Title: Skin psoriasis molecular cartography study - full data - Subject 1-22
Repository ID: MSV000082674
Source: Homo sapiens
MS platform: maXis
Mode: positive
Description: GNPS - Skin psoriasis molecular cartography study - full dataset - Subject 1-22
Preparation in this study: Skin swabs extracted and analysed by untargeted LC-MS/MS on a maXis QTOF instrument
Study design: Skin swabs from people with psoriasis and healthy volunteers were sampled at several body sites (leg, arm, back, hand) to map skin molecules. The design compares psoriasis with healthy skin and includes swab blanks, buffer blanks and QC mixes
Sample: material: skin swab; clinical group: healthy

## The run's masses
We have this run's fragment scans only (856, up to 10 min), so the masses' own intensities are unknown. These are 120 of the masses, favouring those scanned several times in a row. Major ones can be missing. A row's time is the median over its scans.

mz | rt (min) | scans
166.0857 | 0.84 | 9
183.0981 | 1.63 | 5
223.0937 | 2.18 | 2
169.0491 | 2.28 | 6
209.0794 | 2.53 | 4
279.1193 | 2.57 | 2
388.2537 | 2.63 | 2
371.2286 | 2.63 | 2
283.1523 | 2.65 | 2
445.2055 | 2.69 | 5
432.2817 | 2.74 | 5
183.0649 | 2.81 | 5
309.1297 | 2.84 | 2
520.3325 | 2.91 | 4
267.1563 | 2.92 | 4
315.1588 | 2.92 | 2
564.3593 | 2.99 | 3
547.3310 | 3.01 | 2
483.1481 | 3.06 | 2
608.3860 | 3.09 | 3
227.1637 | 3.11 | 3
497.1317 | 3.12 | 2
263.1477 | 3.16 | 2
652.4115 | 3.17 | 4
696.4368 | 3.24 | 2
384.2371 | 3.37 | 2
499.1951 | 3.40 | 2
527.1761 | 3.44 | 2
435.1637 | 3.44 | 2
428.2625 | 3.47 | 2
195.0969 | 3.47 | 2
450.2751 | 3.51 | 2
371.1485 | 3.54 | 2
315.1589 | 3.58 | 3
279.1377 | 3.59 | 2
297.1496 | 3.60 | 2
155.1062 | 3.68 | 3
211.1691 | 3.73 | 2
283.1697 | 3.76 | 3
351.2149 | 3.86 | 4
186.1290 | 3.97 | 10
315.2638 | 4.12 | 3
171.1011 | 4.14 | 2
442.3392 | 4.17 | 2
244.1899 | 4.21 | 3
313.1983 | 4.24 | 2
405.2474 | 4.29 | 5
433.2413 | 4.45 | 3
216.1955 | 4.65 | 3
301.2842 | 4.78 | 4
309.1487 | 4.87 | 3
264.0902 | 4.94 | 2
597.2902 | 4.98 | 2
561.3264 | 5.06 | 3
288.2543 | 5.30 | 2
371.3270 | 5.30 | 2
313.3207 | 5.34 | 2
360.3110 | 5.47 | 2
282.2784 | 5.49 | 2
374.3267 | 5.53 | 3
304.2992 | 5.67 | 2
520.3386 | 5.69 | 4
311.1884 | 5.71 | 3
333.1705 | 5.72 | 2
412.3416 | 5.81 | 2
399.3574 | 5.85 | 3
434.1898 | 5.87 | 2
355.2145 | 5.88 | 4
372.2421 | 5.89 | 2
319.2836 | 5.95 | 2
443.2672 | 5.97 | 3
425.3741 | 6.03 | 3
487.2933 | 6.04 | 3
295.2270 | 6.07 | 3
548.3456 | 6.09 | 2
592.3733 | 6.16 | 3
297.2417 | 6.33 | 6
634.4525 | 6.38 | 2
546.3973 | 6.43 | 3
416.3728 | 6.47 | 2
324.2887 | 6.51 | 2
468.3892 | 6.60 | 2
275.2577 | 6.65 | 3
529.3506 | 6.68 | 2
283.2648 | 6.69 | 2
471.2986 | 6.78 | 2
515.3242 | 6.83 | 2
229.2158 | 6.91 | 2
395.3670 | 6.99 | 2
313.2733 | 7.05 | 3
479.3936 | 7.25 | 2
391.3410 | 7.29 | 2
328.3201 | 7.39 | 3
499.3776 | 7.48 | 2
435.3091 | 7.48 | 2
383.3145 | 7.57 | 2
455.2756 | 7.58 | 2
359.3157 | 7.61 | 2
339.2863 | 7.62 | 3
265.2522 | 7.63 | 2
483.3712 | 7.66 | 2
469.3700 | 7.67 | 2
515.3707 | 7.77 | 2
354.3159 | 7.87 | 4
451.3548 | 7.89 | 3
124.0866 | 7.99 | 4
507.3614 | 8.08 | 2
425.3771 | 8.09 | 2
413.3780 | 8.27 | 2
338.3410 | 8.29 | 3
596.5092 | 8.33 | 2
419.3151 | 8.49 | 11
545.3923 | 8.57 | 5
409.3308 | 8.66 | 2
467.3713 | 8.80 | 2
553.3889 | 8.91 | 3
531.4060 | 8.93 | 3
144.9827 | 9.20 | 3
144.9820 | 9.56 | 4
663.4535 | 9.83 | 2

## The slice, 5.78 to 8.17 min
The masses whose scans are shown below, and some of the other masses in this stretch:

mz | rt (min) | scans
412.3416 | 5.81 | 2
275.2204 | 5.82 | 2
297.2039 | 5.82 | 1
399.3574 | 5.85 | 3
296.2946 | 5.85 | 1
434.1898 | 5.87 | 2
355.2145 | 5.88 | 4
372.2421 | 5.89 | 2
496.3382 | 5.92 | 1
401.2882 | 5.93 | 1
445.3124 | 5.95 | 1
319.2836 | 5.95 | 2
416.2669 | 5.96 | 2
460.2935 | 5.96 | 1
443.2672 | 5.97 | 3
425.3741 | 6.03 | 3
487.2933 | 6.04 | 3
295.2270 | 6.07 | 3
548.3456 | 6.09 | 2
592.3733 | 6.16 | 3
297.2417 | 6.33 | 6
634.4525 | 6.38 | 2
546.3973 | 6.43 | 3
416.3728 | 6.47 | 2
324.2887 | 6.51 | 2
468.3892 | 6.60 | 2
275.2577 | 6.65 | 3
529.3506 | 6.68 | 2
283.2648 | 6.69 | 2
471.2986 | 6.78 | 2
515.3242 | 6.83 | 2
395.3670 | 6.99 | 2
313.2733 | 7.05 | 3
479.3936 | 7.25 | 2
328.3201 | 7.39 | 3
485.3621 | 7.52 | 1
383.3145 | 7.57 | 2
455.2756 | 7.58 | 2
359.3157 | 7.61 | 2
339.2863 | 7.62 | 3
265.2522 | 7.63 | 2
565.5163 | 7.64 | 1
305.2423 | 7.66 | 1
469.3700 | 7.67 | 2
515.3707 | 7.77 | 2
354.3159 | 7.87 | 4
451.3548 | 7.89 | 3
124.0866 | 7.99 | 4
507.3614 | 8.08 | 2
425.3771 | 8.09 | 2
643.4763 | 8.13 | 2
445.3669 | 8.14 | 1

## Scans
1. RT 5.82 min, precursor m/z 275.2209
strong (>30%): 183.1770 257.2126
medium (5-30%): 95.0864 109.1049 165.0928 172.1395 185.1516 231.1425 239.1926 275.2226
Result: Composition C15H31O4+; not identified further. This scan alone may not settle the call. Much of the strong signal is not assigned to this ion.

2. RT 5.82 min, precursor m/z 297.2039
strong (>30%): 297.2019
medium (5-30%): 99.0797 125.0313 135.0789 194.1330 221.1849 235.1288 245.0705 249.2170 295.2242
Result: Composition C15H30NaO4+; not identified further. Another ion of the same compound would help confirm this.

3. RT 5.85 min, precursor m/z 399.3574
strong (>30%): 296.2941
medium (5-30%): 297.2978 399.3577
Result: [M+H]+ of C23H46N2O3; probably pendecamaine, CCCCCCCCCCCCCCCC(=O)NCCC[N+](C)(C)CC(=O)[O-] or a near isomer. Confidence 0.80.
Peak formulas, by exact mass: 296.2941 C19H38NO+ | 399.3577 C23H47N2O3+ precursor

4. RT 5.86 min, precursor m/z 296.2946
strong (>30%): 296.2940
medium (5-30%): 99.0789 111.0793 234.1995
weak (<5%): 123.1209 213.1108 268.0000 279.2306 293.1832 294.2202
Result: Tentative composition C19H38NO+.

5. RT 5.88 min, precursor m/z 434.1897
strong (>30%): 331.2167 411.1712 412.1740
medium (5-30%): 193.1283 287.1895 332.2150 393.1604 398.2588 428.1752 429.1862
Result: Tentative composition C25H28N3O2S+. Much of the strong signal is not assigned to this ion.

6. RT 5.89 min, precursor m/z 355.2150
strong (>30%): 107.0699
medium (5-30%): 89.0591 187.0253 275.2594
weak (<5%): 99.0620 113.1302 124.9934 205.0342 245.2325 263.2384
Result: C16H35O6S+; most likely C16H34O6S as [M+H]+. No structure assigned. Another ion of the same compound would help confirm this. Confidence 0.74.
Peak formulas, by exact mass: 89.0591 C4H9O2+ | 107.0699 C4H11O3+ | 275.2594 C16H35O3+ loss of SO3

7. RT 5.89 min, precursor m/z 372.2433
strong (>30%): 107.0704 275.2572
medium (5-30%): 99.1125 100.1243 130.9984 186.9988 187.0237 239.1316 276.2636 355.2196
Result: Comes out with scan 6, and together they fit one molecule, C16H34O6S, as [M+H]+ there and [M+NH4]+ here. [M+NH4]+ of C16H34O6S; a weak lead is 2-(2-dodecoxyethoxy)ethyl hydrogen sulfate, CCCCCCCCCCCCOCCOCCOS(=O)(=O)O or something close to it. Confidence 0.59.
Peak formulas, by exact mass: 107.0704 C4H11O3+ | 239.1316 C10H23O4S+ | 275.2572 C16H35O3+ loss of H3NO3S

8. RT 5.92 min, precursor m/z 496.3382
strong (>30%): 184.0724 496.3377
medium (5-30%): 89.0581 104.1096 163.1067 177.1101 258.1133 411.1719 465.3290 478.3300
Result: Composition C24H51NO7P+; not identified further.

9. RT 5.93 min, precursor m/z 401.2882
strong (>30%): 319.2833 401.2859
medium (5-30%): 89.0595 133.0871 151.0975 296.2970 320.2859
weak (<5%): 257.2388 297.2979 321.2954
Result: Tentative composition C20H42NaO6+. Another ion of the same compound would help confirm this. Confidence 0.74.
Peak formulas, by exact mass: 89.0595 C4H9O2+ | 151.0975 C6H15O4+ | 319.2833 C18H39O4+ loss of C2H3NaO2 | 401.2859 C20H42NaO6+ precursor

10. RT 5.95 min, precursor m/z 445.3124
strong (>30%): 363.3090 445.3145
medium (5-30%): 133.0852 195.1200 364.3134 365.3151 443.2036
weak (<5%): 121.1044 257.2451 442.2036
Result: Composition C22H46NaO7+; not identified further. Another ion of the same compound would help confirm this.

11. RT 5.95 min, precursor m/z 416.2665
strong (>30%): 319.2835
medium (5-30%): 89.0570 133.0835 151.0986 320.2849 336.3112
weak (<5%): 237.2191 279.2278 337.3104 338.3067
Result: [M+NH4]+ of C18H38O7S; probably 2-[2-(2-dodecoxyethoxy)ethoxy]ethyl hydrogen sulfate, CCCCCCCCCCCCOCCOCCOCCOS(=O)(=O)O or a near isomer. This scan alone may not settle the call. Confidence 0.71.
Peak formulas, by exact mass: 319.2835 C18H39O4+ loss of H3NO3S

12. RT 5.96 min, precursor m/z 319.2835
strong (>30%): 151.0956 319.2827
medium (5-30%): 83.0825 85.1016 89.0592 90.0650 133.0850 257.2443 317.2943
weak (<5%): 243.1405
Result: C18H39O4+; most likely C18H38O4 as [M+H]+. No structure assigned. This scan alone may not settle the call. Confidence 0.88.
Possible structures for C18H38O4 [M+H]+ (probability): 0.29 Triethylene Glycol Monododecyl Ether, CCCCCCCCCCCCOCCOCCOCCO | 0.03 2-[2-(2-dodecan-2-yloxyethoxy)ethoxy]ethanol, CCCCCCCCCCC(C)OCCOCCOCCO | 0.68 none of these
Peak formulas, by exact mass: 85.1016 C6H13+ | 151.0956 C6H15O4+ | 319.2827 C18H39O4+ precursor

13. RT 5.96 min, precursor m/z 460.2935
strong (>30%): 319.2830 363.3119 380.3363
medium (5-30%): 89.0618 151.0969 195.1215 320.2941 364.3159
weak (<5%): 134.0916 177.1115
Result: [M+NH4]+ of C20H42O8S; a weak lead is CCCCCCCCCCCCOCCOCCOCCOCCOS(=O)(=O)O or something close to it. Confidence 0.61.
Peak formulas, by exact mass: 151.0969 C6H15O4+ | 319.2830 C18H39O4+ | 363.3119 C20H43O5+ loss of H3NO3S

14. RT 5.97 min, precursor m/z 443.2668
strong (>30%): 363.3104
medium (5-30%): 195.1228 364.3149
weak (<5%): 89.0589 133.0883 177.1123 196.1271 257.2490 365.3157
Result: Elutes with scan 13, and together they fit one molecule, C20H42O8S, as [M+NH4]+ there and [M+H]+ here. [M+H]+ of C20H42O8S; probably CCCCCCCCCCCCOCCOCCOCCOCCOS(=O)(=O)O or a near isomer. Confidence 0.75.
Peak formulas, by exact mass: 195.1228 C8H19O5+ | 363.3104 C20H43O5+ loss of SO3

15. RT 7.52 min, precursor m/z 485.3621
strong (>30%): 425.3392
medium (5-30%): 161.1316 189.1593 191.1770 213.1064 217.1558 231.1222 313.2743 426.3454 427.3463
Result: Composition C31H49O4+; not identified further. Confidence 0.91.
Peak formulas, by exact mass: 161.1316 C12H17+ | 313.2743 C19H37O3+ | 425.3392 C29H45O2+ loss of C2H4O2

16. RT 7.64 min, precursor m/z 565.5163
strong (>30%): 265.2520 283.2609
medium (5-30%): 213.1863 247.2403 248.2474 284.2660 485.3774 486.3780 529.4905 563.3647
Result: Composition C36H69O4+; not identified further. Confidence 1.00.
Peak formulas, by exact mass: 213.1863 C13H25O2+ | 247.2403 C18H31+ | 265.2520 C18H33O+ | 283.2609 C18H35O2+

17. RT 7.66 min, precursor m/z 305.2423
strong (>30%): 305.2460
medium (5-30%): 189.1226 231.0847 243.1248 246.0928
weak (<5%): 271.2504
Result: Tentative composition C18H34NaO2+. Another ion of the same compound would help confirm this.

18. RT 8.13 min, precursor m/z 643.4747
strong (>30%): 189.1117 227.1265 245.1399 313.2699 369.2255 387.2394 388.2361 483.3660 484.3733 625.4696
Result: C36H67O9+; most likely C36H66O9 as [M+H]+. No structure assigned. Confidence 0.94.
Peak formulas, by exact mass: 189.1117 C9H17O4+ | 227.1265 C12H19O4+ | 245.1399 C12H21O5+ | 369.2255 C20H33O6+ | 387.2394 C20H35O7+ | 483.3660 C28H51O6+ | 625.4696 C36H65O8+ loss of H2O

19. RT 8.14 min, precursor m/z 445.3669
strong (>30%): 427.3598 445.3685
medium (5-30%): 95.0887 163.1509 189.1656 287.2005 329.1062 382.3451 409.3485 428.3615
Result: Composition C29H49O3+; not identified further. Confidence 0.98.
Peak formulas, by exact mass: 287.2005 C19H27O2+ | 409.3485 C29H45O+ loss of 2 H2O | 427.3598 C29H47O2+ loss of H2O | 445.3685 C29H49O3+ precursor

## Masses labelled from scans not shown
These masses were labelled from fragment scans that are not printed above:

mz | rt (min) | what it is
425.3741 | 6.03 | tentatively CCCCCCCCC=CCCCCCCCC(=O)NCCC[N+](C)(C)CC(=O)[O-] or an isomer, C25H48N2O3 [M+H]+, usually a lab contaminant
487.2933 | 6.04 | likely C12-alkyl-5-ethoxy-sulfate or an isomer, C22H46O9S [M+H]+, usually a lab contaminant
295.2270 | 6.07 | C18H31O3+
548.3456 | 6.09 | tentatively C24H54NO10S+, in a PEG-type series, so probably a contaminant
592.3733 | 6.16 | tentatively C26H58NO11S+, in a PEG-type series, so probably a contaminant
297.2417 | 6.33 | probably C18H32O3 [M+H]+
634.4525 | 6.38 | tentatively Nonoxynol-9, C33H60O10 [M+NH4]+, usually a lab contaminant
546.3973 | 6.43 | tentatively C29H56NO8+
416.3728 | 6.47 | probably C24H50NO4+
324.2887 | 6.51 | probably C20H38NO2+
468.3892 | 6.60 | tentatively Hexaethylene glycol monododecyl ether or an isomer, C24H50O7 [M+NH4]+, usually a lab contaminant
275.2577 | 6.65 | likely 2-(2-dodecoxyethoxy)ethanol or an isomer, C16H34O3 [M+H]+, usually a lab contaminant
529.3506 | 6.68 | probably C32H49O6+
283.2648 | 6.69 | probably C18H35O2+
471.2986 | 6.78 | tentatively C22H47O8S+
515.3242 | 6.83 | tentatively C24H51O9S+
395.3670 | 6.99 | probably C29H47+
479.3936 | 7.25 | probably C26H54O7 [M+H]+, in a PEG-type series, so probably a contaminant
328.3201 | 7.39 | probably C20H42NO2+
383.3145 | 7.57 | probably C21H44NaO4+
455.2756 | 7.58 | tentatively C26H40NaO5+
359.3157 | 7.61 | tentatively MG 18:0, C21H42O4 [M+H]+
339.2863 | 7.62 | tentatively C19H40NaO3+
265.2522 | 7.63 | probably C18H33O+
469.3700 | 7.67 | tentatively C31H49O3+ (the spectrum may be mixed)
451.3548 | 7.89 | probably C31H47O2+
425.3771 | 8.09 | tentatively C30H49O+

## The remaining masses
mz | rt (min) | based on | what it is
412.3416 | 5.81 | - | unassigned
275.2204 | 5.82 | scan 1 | probably C15H31O4+ (the spectrum may be mixed)
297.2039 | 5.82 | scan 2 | probably C15H30NaO4+
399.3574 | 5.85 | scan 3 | likely pendecamaine or an isomer, C23H46N2O3 [M+H]+, usually a lab contaminant
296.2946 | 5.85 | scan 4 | tentatively C19H38NO+
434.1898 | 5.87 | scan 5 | tentatively C25H28N3O2S+ (the spectrum may be mixed)
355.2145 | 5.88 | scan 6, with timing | probably [M+H]+ of the molecule that gives 372.2421 (tentatively 2-(2-dodecoxyethoxy)ethyl hydrogen sulfate or an isomer), usually a lab contaminant
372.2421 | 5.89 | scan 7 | tentatively 2-(2-dodecoxyethoxy)ethyl hydrogen sulfate or an isomer, C16H34O6S [M+NH4]+, usually a lab contaminant
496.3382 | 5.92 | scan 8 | probably C24H51NO7P+
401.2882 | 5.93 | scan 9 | tentatively C20H42NaO6+
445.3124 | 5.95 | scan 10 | probably C22H46NaO7+
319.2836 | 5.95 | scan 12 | probably C18H38O4 [M+H]+
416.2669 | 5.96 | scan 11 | likely 2-[2-(2-dodecoxyethoxy)ethoxy]ethyl hydrogen sulfate or an isomer, C18H38O7S [M+NH4]+, usually a lab contaminant
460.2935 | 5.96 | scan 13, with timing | probably [M+NH4]+ of the molecule that gives 443.2672 (likely CCCCCCCCCCCCOCCOCCOCCOCCOS(=O)(=O)O or an isomer), usually a lab contaminant
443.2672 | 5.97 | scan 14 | likely CCCCCCCCCCCCOCCOCCOCCOCCOS(=O)(=O)O or an isomer, C20H42O8S [M+H]+, usually a lab contaminant
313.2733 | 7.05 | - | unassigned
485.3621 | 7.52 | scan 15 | C31H49O4+
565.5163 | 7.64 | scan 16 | C36H69O4+
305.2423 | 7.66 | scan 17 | tentatively C18H34NaO2+
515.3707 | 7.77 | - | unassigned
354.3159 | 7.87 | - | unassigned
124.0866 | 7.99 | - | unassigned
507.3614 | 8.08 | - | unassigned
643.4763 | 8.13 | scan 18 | probably C36H66O9 [M+H]+
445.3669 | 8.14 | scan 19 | C29H49O3+

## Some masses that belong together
- At 5.89 min, 2 masses probably come from one molecule, tentatively 2-(2-dodecoxyethoxy)ethyl hydrogen sulfate or an isomer (C16H34O6S), usually a lab contaminant: 372.2421 [M+NH4]+ and 355.2145 [M+H]+.
- At 5.97 min, 2 masses probably come from one molecule, likely CCCCCCCCCCCCOCCOCCOCCOCCOS(=O)(=O)O or an isomer (C20H42O8S), usually a lab contaminant: 443.2672 [M+H]+ and 460.2935 [M+NH4]+.